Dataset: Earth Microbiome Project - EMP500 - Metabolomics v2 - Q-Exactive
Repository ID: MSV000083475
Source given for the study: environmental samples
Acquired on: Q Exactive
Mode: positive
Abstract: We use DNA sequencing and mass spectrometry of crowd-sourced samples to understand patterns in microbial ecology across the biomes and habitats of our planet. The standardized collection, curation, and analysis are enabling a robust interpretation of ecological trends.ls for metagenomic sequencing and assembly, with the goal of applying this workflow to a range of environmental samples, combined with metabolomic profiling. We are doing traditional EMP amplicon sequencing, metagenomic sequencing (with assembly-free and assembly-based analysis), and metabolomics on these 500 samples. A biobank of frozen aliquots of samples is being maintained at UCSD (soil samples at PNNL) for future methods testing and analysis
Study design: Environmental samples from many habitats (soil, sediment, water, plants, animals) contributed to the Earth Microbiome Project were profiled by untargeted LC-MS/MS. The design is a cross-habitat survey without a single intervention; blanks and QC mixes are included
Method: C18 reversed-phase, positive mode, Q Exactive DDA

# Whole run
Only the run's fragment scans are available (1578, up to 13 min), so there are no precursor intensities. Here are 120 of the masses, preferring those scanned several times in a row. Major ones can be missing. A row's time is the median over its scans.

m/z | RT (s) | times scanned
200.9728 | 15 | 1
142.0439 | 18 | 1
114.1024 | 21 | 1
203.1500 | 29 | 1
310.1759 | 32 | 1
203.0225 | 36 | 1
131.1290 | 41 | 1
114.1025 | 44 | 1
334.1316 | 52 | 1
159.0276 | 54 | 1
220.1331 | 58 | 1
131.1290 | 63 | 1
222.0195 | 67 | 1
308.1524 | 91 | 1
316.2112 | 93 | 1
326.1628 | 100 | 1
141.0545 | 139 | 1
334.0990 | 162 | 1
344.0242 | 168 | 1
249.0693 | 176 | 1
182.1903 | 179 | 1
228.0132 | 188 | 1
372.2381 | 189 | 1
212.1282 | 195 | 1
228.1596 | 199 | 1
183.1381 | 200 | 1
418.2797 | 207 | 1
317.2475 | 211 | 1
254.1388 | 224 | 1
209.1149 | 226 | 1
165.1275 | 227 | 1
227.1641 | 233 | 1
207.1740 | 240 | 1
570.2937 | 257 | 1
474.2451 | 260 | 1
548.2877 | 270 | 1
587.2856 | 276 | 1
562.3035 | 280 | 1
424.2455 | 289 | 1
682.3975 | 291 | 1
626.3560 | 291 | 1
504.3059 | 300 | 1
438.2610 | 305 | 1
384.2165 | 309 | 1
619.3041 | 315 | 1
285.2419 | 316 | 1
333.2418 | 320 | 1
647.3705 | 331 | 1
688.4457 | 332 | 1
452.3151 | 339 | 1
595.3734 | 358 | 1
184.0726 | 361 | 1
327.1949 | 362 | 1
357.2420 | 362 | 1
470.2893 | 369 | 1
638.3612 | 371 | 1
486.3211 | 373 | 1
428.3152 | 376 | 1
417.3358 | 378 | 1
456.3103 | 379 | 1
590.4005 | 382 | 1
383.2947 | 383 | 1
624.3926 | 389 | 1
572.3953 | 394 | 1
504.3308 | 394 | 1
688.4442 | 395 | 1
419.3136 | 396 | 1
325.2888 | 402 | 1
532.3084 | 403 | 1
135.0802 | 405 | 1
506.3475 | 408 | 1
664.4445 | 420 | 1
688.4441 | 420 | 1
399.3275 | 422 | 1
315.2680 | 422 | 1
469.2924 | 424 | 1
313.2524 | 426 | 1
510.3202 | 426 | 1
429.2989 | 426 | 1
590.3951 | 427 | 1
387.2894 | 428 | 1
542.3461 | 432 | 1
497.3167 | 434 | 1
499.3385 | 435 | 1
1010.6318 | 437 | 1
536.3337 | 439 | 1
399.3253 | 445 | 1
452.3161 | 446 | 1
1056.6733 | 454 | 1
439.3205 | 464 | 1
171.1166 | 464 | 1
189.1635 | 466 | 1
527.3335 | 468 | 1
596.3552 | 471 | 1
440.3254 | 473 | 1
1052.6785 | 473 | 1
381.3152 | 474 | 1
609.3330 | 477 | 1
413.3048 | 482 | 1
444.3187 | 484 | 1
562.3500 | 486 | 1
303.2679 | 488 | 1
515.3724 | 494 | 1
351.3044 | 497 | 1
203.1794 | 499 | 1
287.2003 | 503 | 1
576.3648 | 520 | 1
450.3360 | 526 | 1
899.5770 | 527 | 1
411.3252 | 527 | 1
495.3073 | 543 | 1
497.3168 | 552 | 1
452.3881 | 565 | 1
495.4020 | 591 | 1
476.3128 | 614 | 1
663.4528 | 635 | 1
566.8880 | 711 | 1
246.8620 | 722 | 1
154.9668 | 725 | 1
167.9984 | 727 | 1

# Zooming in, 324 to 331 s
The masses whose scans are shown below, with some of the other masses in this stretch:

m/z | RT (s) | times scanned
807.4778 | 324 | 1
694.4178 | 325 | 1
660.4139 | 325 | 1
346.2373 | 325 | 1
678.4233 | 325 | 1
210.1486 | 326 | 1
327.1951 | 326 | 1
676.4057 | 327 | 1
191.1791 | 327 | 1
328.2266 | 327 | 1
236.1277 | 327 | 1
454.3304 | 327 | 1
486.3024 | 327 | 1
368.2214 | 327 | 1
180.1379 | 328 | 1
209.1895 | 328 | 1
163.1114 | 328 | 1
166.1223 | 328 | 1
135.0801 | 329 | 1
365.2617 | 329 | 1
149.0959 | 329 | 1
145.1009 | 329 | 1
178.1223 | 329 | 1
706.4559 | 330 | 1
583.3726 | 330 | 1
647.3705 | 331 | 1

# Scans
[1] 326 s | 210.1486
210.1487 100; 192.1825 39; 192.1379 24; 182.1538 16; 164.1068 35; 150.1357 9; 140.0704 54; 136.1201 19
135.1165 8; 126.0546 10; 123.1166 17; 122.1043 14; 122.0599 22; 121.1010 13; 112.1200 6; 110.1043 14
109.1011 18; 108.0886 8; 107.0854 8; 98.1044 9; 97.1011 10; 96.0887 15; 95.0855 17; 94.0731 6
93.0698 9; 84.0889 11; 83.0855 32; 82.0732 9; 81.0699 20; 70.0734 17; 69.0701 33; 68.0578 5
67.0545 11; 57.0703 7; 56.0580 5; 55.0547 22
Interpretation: Ion formula C12H20NO2+; adduct and structure open. Confidence 0.97.
Peaks: 55.0547 C4H7+ loss of C8H13NO2 | 57.0703 C4H9+ loss of C8H11NO2 | 67.0545 C5H7+ loss of C7H13NO2 | 69.0701 C5H9+ loss of C7H11NO2 | 81.0699 C6H9+ loss of C6H11NO2 | 83.0855 C6H11+ loss of C6H9NO2 | 93.0698 C7H9+ loss of C5H11NO2 | 95.0855 C7H11+ loss of C5H9NO2 | 97.1011 C7H13+ loss of C5H7NO2 | 107.0854 C8H11+ loss of C4H9NO2 | 109.1011 C8H13+ loss of C4H7NO2 | 122.0599 C7H8NO+ loss of C5H12O | 126.0546 C6H8NO2+ loss of C6H12 | 140.0704 C7H10NO2+ loss of C5H10 | 164.1068 C10H14NO+ loss of C2H6O | 182.1538 C11H20NO+ loss of CO | 192.1379 C12H18NO+ loss of H2O | 210.1487 C12H20NO2+ (precursor)

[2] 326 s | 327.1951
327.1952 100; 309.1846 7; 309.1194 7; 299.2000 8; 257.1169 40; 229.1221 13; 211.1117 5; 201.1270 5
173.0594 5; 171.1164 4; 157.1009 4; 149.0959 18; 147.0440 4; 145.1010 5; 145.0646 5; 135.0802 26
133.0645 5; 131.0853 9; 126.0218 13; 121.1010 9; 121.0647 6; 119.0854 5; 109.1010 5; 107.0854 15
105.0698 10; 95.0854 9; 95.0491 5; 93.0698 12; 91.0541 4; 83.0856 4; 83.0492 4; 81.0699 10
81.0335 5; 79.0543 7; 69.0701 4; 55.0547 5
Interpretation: Ion formula C21H27O3+; adduct and structure open. Confidence 0.99.
Peaks: 55.0547 C4H7+ | 69.0701 C5H9+ | 79.0543 C6H7+ | 81.0335 C5H5O+ | 81.0699 C6H9+ | 83.0492 C5H7O+ | 83.0856 C6H11+ | 91.0541 C7H7+ | 93.0698 C7H9+ | 95.0491 C6H7O+ | 95.0854 C7H11+ | 105.0698 C8H9+ | 107.0854 C8H11+ | 109.1010 C8H13+ | 119.0854 C9H11+ | 121.0647 C8H9O+ | 131.0853 C10H11+ loss of C11H16O3 | 133.0645 C9H9O+ loss of C12H18O2 | 135.0802 C9H11O+ loss of C12H16O2 | 145.0646 C10H9O+ loss of C11H18O2 | 145.1010 C11H13+ loss of C10H14O3 | 147.0440 C9H7O2+ loss of C12H20O | 149.0959 C10H13O+ loss of C11H14O2 | 157.1009 C12H13+ loss of C9H14O3 | 171.1164 C13H15+ loss of C8H12O3 | 173.0594 C11H9O2+ loss of C10H18O | 201.1270 C14H17O+ loss of C7H10O2 | 211.1117 C15H15O+ loss of C6H12O2 | 229.1221 C15H17O2+ loss of C6H10O | 257.1169 C16H17O3+ loss of C5H10 | 299.2000 C20H27O2+ loss of CO | 309.1846 C21H25O2+ loss of H2O | 327.1952 C21H27O3+ (precursor)

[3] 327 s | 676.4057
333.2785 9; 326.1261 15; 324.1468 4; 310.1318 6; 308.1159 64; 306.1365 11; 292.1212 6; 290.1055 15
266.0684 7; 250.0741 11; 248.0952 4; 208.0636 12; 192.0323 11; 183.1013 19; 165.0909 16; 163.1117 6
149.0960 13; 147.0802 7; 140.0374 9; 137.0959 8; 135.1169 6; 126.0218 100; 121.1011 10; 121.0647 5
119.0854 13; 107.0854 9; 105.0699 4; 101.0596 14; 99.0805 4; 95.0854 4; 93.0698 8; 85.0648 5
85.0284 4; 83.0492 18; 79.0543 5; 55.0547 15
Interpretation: Fragments with one fitting formula: 163.1117 C11H15O+, 149.0960 C10H13O+, 137.0959 C9H13O+, 121.0647 C8H9O+, 119.0854 C9H11+, 107.0854 C8H11+, 101.0596 C5H9O2+, 93.0698 C7H9+, 83.0492 C5H7O+, 79.0543 C6H7+, 55.0547 C4H7+. No formula scored well. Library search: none.

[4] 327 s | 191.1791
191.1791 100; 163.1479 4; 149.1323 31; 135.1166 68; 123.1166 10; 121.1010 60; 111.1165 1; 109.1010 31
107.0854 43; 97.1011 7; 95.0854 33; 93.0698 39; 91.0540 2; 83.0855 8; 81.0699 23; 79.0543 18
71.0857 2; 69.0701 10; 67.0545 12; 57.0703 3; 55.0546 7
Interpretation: Ion formula C14H23+; adduct and structure open. Confidence 1.00.
Peaks: 55.0546 C4H7+ loss of C10H16 | 57.0703 C4H9+ loss of C10H14 | 67.0545 C5H7+ loss of C9H16 | 69.0701 C5H9+ loss of C9H14 | 79.0543 C6H7+ loss of C8H16 | 81.0699 C6H9+ loss of C8H14 | 83.0855 C6H11+ loss of C8H12 | 93.0698 C7H9+ loss of C7H14 | 95.0854 C7H11+ loss of C7H12 | 97.1011 C7H13+ loss of C7H10 | 107.0854 C8H11+ loss of C6H12 | 109.1010 C8H13+ loss of C6H10 | 149.1323 C11H17+ loss of C3H6 | 163.1479 C12H19+ loss of C2H4 | 191.1791 C14H23+ (precursor)

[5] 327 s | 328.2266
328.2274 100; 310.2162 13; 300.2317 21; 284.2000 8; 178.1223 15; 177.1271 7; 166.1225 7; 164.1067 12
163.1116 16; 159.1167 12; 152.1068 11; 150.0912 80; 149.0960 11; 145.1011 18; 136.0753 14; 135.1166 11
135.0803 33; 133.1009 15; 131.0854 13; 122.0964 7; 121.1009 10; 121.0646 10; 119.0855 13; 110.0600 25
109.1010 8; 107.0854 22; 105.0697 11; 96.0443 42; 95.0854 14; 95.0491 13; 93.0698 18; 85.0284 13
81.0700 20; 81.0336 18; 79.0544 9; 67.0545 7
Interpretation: Ion formula C21H30NO2+; adduct and structure open. Confidence 0.99.
Peaks: 67.0545 C5H7+ | 79.0544 C6H7+ | 81.0336 C5H5O+ | 81.0700 C6H9+ | 85.0284 C4H5O2+ | 93.0698 C7H9+ | 95.0491 C6H7O+ | 95.0854 C7H11+ | 96.0443 C5H6NO+ | 105.0697 C8H9+ | 107.0854 C8H11+ | 109.1010 C8H13+ | 110.0600 C6H8NO+ | 119.0855 C9H11+ | 121.0646 C8H9O+ | 122.0964 C8H12N+ | 131.0854 C10H11+ loss of C11H19NO2 | 135.0803 C9H11O+ loss of C12H19NO | 136.0753 C8H10NO+ loss of C13H20O | 145.1011 C11H13+ loss of C10H17NO2 | 149.0960 C10H13O+ loss of C11H17NO | 150.0912 C9H12NO+ loss of C12H18O | 152.1068 C9H14NO+ loss of C12H16O | 159.1167 C12H15+ loss of C9H15NO2 | 163.1116 C11H15O+ loss of C10H15NO | 164.1067 C10H14NO+ loss of C11H16O | 166.1225 C10H16NO+ loss of C11H14O | 177.1271 C12H17O+ loss of C9H13NO | 178.1223 C11H16NO+ loss of C10H14O | 284.2000 C19H26NO+ loss of C2H4O | 300.2317 C20H30NO+ loss of CO | 310.2162 C21H28NO+ loss of H2O | 328.2274 C21H30NO2+ (precursor)

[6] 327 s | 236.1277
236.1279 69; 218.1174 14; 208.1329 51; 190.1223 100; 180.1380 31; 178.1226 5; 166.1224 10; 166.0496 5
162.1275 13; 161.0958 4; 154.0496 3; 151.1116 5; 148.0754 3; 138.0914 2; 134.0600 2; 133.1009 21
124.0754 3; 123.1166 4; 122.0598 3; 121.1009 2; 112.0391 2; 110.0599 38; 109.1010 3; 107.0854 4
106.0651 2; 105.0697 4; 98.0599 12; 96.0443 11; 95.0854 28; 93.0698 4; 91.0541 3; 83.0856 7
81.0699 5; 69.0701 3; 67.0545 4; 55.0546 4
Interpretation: Ion formula C13H18NO3+; adduct and structure open. Confidence 0.99.
Peaks: 55.0546 C4H7+ loss of C9H11NO3 | 67.0545 C5H7+ loss of C8H11NO3 | 81.0699 C6H9+ loss of C7H9NO3 | 83.0856 C6H11+ loss of C7H7NO3 | 93.0698 C7H9+ loss of C6H9NO3 | 95.0854 C7H11+ loss of C6H7NO3 | 96.0443 C5H6NO+ loss of C8H12O2 | 98.0599 C5H8NO+ loss of C8H10O2 | 107.0854 C8H11+ loss of C5H7NO3 | 110.0599 C6H8NO+ loss of C7H10O2 | 151.1116 C10H15O+ loss of C3H3NO2 | 161.0958 C11H13O+ loss of C2H5NO2 | 162.1275 C11H16N+ loss of C2H2O3 | 166.0496 C8H8NO3+ loss of C5H10 | 166.1224 C10H16NO+ loss of C3H2O2 | 178.1226 C11H16NO+ loss of C2H2O2 | 180.1380 C11H18NO+ loss of C2O2 | 190.1223 C12H16NO+ loss of CH2O2 | 208.1329 C12H18NO2+ loss of CO | 218.1174 C13H16NO2+ loss of H2O | 236.1279 C13H18NO3+ (precursor)

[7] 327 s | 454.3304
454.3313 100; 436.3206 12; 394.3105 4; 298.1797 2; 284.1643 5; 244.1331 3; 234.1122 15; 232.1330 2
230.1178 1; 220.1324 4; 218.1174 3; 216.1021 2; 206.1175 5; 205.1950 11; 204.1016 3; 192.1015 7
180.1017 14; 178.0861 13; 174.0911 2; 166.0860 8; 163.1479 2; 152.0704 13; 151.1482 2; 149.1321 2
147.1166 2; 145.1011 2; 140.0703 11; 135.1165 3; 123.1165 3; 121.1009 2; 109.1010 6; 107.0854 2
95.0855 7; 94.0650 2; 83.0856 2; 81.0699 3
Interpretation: Ion formula C29H44NO3+; adduct and structure open. Confidence 0.99.
Peaks: 81.0699 C6H9+ | 83.0856 C6H11+ | 94.0650 C6H8N+ | 95.0855 C7H11+ | 107.0854 C8H11+ | 109.1010 C8H13+ | 140.0703 C7H10NO2+ | 145.1011 C11H13+ | 147.1166 C11H15+ | 149.1321 C11H17+ | 151.1482 C11H19+ | 152.0704 C8H10NO2+ | 163.1479 C12H19+ | 166.0860 C9H12NO2+ | 174.0911 C11H12NO+ | 178.0861 C10H12NO2+ | 180.1017 C10H14NO2+ | 192.1015 C11H14NO2+ | 204.1016 C12H14NO2+ | 205.1950 C15H25+ | 206.1175 C12H16NO2+ | 216.1021 C13H14NO2+ | 218.1174 C13H16NO2+ | 220.1324 C13H18NO2+ | 230.1178 C14H16NO2+ | 232.1330 C14H18NO2+ | 234.1122 C13H16NO3+ | 244.1331 C15H18NO2+ | 284.1643 C18H22NO2+ loss of C11H22O | 298.1797 C19H24NO2+ loss of C10H20O | 394.3105 C27H40NO+ loss of C2H4O2 | 436.3206 C29H42NO2+ loss of H2O | 454.3313 C29H44NO3+ (precursor)

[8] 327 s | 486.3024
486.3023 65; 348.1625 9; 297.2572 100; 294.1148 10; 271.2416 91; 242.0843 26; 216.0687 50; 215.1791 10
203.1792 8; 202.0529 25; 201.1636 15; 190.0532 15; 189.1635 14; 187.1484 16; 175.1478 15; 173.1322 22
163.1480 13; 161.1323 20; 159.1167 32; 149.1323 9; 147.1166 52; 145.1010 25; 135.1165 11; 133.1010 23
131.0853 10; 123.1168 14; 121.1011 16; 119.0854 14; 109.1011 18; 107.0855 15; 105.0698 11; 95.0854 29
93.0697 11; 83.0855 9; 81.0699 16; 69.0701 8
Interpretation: Fragments with one fitting formula: 173.1322 C13H17+, 163.1480 C12H19+, 161.1323 C12H17+, 159.1167 C12H15+, 149.1323 C11H17+, 147.1166 C11H15+, 145.1010 C11H13+, 131.0853 C10H11+, 119.0854 C9H11+, 109.1011 C8H13+, 107.0855 C8H11+, 105.0698 C8H9+, 95.0854 C7H11+, 93.0697 C7H9+, 83.0855 C6H11+, 81.0699 C6H9+, 69.0701 C5H9+. Ranked ion formulas (unconfirmed): C29H44NO3S+, score 0.15. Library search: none.

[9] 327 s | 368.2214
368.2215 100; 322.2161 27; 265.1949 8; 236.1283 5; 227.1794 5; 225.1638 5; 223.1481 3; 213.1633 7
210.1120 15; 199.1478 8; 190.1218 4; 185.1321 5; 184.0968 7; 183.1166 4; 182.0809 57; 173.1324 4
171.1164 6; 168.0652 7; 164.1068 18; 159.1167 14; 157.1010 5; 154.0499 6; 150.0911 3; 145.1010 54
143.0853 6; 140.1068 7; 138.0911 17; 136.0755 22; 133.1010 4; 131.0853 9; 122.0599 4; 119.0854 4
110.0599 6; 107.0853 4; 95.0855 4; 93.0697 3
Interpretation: Ion formula C23H30NO3+; adduct and structure open. Confidence 0.99.
Peaks: 93.0697 C7H9+ | 95.0855 C7H11+ | 107.0853 C8H11+ | 110.0599 C6H8NO+ | 119.0854 C9H11+ | 122.0599 C7H8NO+ | 131.0853 C10H11+ | 136.0755 C8H10NO+ | 138.0911 C8H12NO+ | 140.1068 C8H14NO+ | 143.0853 C11H11+ | 145.1010 C11H13+ | 150.0911 C9H12NO+ | 154.0499 C7H8NO3+ | 157.1010 C12H13+ | 159.1167 C12H15+ | 164.1068 C10H14NO+ | 168.0652 C8H10NO3+ | 171.1164 C13H15+ loss of C10H15NO3 | 173.1324 C13H17+ loss of C10H13NO3 | 182.0809 C9H12NO3+ loss of C14H18 | 183.1166 C14H15+ loss of C9H15NO3 | 184.0968 C9H14NO3+ loss of C14H16 | 185.1321 C14H17+ loss of C9H13NO3 | 190.1218 C12H16NO+ loss of C11H14O2 | 199.1478 C15H19+ loss of C8H11NO3 | 210.1120 C11H16NO3+ loss of C12H14 | 213.1633 C16H21+ loss of C7H9NO3 | 223.1481 C17H19+ loss of C6H11NO3 | 225.1638 C17H21+ loss of C6H9NO3 | 227.1794 C17H23+ loss of C6H7NO3 | 236.1283 C13H18NO3+ loss of C10H12 | 265.1949 C20H25+ loss of C3H5NO3 | 322.2161 C22H28NO+ loss of CH2O2 | 368.2215 C23H30NO3+ (precursor)

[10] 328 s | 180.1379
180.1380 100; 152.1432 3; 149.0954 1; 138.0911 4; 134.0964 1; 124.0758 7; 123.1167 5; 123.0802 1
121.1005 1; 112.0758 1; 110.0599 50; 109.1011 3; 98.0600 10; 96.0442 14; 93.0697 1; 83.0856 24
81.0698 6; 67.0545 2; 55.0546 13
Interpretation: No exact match. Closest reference: *NCCCCC with * = one 10:3 acyl chain ([M+H]+ 236.2009), shifted by -56.0626 (-C4H8). So [M+H]+ of C11H17NO. Probably C4H8 fewer (shorter chain); the site is not known.
Peaks: 55.0546 C4H7+ loss of C7H11NO | 67.0545 C5H7+ loss of C6H11NO | 81.0698 C6H9+ loss of C5H9NO | 83.0856 C6H11+ loss of C5H7NO | 96.0442 C5H6NO+ loss of C6H12 | 98.0600 C5H8NO+ loss of C6H10 | 109.1011 C8H13+ loss of C3H5NO | 110.0599 C6H8NO+ loss of C5H10 | 112.0758 C6H10NO+ loss of C5H8 | 123.0802 C8H11O+ loss of C3H7N | 124.0758 C7H10NO+ loss of C4H8 | 138.0911 C8H12NO+ loss of C3H6 | 149.0954 C10H13O+ loss of CH5N | 152.1432 C10H18N+ loss of CO | 180.1380 C11H18NO+ (precursor)

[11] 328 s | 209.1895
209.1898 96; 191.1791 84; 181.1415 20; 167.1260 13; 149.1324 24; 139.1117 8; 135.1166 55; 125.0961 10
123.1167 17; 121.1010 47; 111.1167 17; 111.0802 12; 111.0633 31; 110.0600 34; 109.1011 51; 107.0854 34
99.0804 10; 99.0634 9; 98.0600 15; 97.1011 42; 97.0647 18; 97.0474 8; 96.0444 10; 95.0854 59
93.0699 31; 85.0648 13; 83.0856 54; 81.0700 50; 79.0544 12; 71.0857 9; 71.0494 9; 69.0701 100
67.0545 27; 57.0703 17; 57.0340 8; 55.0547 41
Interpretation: Ion formula C14H25O+; adduct and structure open. Confidence 1.00.
Peaks: 55.0547 C4H7+ loss of C10H18O | 57.0340 C3H5O+ loss of C11H20 | 57.0703 C4H9+ loss of C10H16O | 67.0545 C5H7+ loss of C9H18O | 69.0701 C5H9+ loss of C9H16O | 71.0494 C4H7O+ loss of C10H18 | 71.0857 C5H11+ loss of C9H14O | 79.0544 C6H7+ loss of C8H18O | 81.0700 C6H9+ loss of C8H16O | 83.0856 C6H11+ loss of C8H14O | 85.0648 C5H9O+ loss of C9H16 | 93.0699 C7H9+ loss of C7H16O | 95.0854 C7H11+ loss of C7H14O | 97.0647 C6H9O+ loss of C8H16 | 97.1011 C7H13+ loss of C7H12O | 99.0804 C6H11O+ loss of C8H14 | 107.0854 C8H11+ loss of C6H14O | 109.1011 C8H13+ loss of C6H12O | 111.0802 C7H11O+ loss of C7H14 | 111.1167 C8H15+ loss of C6H10O | 125.0961 C8H13O+ loss of C6H12 | 139.1117 C9H15O+ loss of C5H10 | 149.1324 C11H17+ loss of C3H8O | 191.1791 C14H23+ loss of H2O | 209.1898 C14H25O+ (precursor)

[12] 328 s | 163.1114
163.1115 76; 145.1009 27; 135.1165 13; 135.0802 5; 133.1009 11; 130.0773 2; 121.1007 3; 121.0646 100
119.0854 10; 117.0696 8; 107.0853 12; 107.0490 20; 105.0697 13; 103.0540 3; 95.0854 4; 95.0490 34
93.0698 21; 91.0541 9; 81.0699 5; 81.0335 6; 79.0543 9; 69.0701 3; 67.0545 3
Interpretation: Ion formula C11H15O+; adduct and structure open. Confidence 1.00.
Peaks: 79.0543 C6H7+ loss of C5H8O | 81.0335 C5H5O+ loss of C6H10 | 81.0699 C6H9+ loss of C5H6O | 91.0541 C7H7+ loss of C4H8O | 93.0698 C7H9+ loss of C4H6O | 95.0490 C6H7O+ loss of C5H8 | 105.0697 C8H9+ loss of C3H6O | 107.0490 C7H7O+ loss of C4H8 | 107.0853 C8H11+ loss of C3H4O | 117.0696 C9H9+ loss of C2H6O | 119.0854 C9H11+ loss of C2H4O | 121.0646 C8H9O+ loss of C3H6 | 135.0802 C9H11O+ loss of C2H4 | 145.1009 C11H13+ loss of H2O | 163.1115 C11H15O+ (precursor)

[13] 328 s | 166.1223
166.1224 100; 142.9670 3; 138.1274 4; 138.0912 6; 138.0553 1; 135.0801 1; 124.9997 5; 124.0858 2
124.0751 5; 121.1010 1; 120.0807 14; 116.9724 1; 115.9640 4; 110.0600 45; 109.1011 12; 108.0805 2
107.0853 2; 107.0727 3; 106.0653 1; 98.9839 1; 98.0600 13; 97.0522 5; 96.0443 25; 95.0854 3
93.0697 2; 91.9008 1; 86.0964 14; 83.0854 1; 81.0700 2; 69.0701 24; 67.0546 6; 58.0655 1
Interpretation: Ion formula C10H16NO+; adduct and structure open. Confidence 0.99.
Peaks: 67.0546 C5H7+ loss of C5H9NO | 69.0701 C5H9+ loss of C5H7NO | 81.0700 C6H9+ loss of C4H7NO | 86.0964 C5H12N+ loss of C5H4O | 93.0697 C7H9+ loss of C3H7NO | 95.0854 C7H11+ loss of C3H5NO | 96.0443 C5H6NO+ loss of C5H10 | 98.0600 C5H8NO+ loss of C5H8 | 107.0853 C8H11+ loss of C2H5NO | 108.0805 C7H10N+ loss of C3H6O | 109.1011 C8H13+ loss of C2H3NO | 110.0600 C6H8NO+ loss of C4H8 | 120.0807 C8H10N+ loss of C2H6O | 124.0751 C7H10NO+ loss of C3H6 | 138.0912 C8H12NO+ loss of C2H4 | 138.1274 C9H16N+ loss of CO | 166.1224 C10H16NO+ (precursor)

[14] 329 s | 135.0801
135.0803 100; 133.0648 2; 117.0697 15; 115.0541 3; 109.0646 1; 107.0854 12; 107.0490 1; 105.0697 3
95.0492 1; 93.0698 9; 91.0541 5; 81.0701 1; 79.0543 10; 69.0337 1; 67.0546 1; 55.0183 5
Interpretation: Ion formula C9H11O+; adduct and structure open. Confidence 1.00.
Peaks: 55.0183 C3H3O+ loss of C6H8 | 67.0546 C5H7+ loss of C4H4O | 79.0543 C6H7+ loss of C3H4O | 81.0701 C6H9+ loss of C3H2O | 91.0541 C7H7+ loss of C2H4O | 93.0698 C7H9+ loss of C2H2O | 95.0492 C6H7O+ loss of C3H4 | 105.0697 C8H9+ loss of CH2O | 107.0490 C7H7O+ loss of C2H4 | 107.0854 C8H11+ loss of CO | 109.0646 C7H9O+ loss of C2H2 | 117.0697 C9H9+ loss of H2O | 135.0803 C9H11O+ (precursor)

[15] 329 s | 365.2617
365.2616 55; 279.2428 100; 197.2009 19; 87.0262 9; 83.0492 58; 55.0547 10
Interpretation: Best formula C21H36N2OS as [M+H]+; not identified further.
Peaks: 55.0547 C4H7+ | 83.0492 C5H7O+ | 87.0262 C4H7S+ | 197.2009 C12H25N2+ loss of C9H12OS | 279.2428 C17H31N2O+ loss of C4H6S | 365.2616 C21H37N2OS+ (precursor)

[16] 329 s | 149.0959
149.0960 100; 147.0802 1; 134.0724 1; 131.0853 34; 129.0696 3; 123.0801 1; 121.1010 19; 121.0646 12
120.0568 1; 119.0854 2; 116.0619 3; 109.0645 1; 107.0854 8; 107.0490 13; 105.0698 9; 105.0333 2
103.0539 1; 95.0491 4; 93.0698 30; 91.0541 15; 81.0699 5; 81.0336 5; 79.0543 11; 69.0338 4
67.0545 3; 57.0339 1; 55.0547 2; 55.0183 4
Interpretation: Ion formula C10H13O+; adduct and structure open. Confidence 1.00.
Peaks: 55.0183 C3H3O+ loss of C7H10 | 55.0547 C4H7+ loss of C6H6O | 67.0545 C5H7+ loss of C5H6O | 69.0338 C4H5O+ loss of C6H8 | 79.0543 C6H7+ loss of C4H6O | 81.0336 C5H5O+ loss of C5H8 | 81.0699 C6H9+ loss of C4H4O | 91.0541 C7H7+ loss of C3H6O | 93.0698 C7H9+ loss of C3H4O | 95.0491 C6H7O+ loss of C4H6 | 105.0333 C7H5O+ loss of C3H8 | 105.0698 C8H9+ loss of C2H4O | 107.0490 C7H7O+ loss of C3H6 | 107.0854 C8H11+ loss of C2H2O | 119.0854 C9H11+ loss of CH2O | 121.0646 C8H9O+ loss of C2H4 | 123.0801 C8H11O+ loss of C2H2 | 131.0853 C10H11+ loss of H2O | 149.0960 C10H13O+ (precursor)

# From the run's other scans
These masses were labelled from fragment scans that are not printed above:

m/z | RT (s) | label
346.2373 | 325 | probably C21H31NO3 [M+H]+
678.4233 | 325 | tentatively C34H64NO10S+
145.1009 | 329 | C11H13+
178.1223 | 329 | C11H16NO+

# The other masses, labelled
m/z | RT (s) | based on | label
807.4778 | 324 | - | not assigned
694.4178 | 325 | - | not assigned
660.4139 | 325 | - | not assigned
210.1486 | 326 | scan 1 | C12H20NO2+
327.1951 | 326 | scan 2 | C21H27O3+
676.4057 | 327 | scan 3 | not assigned
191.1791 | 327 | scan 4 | C14H23+
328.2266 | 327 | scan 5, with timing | probably [M+H-H2O]+ of the molecule that gives 346.2373 (C21H31NO3)
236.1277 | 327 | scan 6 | C13H18NO3+
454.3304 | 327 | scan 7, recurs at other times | C29H44NO3+ (perhaps background, or a peak's tail)
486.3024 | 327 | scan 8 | not assigned
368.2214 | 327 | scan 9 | C23H30NO3+
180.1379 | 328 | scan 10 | probably C11H17NO [M+H]+
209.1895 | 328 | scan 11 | C14H25O+
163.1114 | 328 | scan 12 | C11H15O+
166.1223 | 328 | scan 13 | C10H16NO+
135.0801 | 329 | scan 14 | C9H11O+
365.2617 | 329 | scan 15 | probably C21H36N2OS [M+H]+
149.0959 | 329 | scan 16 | C10H13O+
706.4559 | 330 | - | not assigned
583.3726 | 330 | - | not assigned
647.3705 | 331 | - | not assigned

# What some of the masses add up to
- At 325 s, 2 masses probably come from one molecule, C21H31NO3: 346.2373 [M+H]+ and 328.2266 [M+H-H2O]+.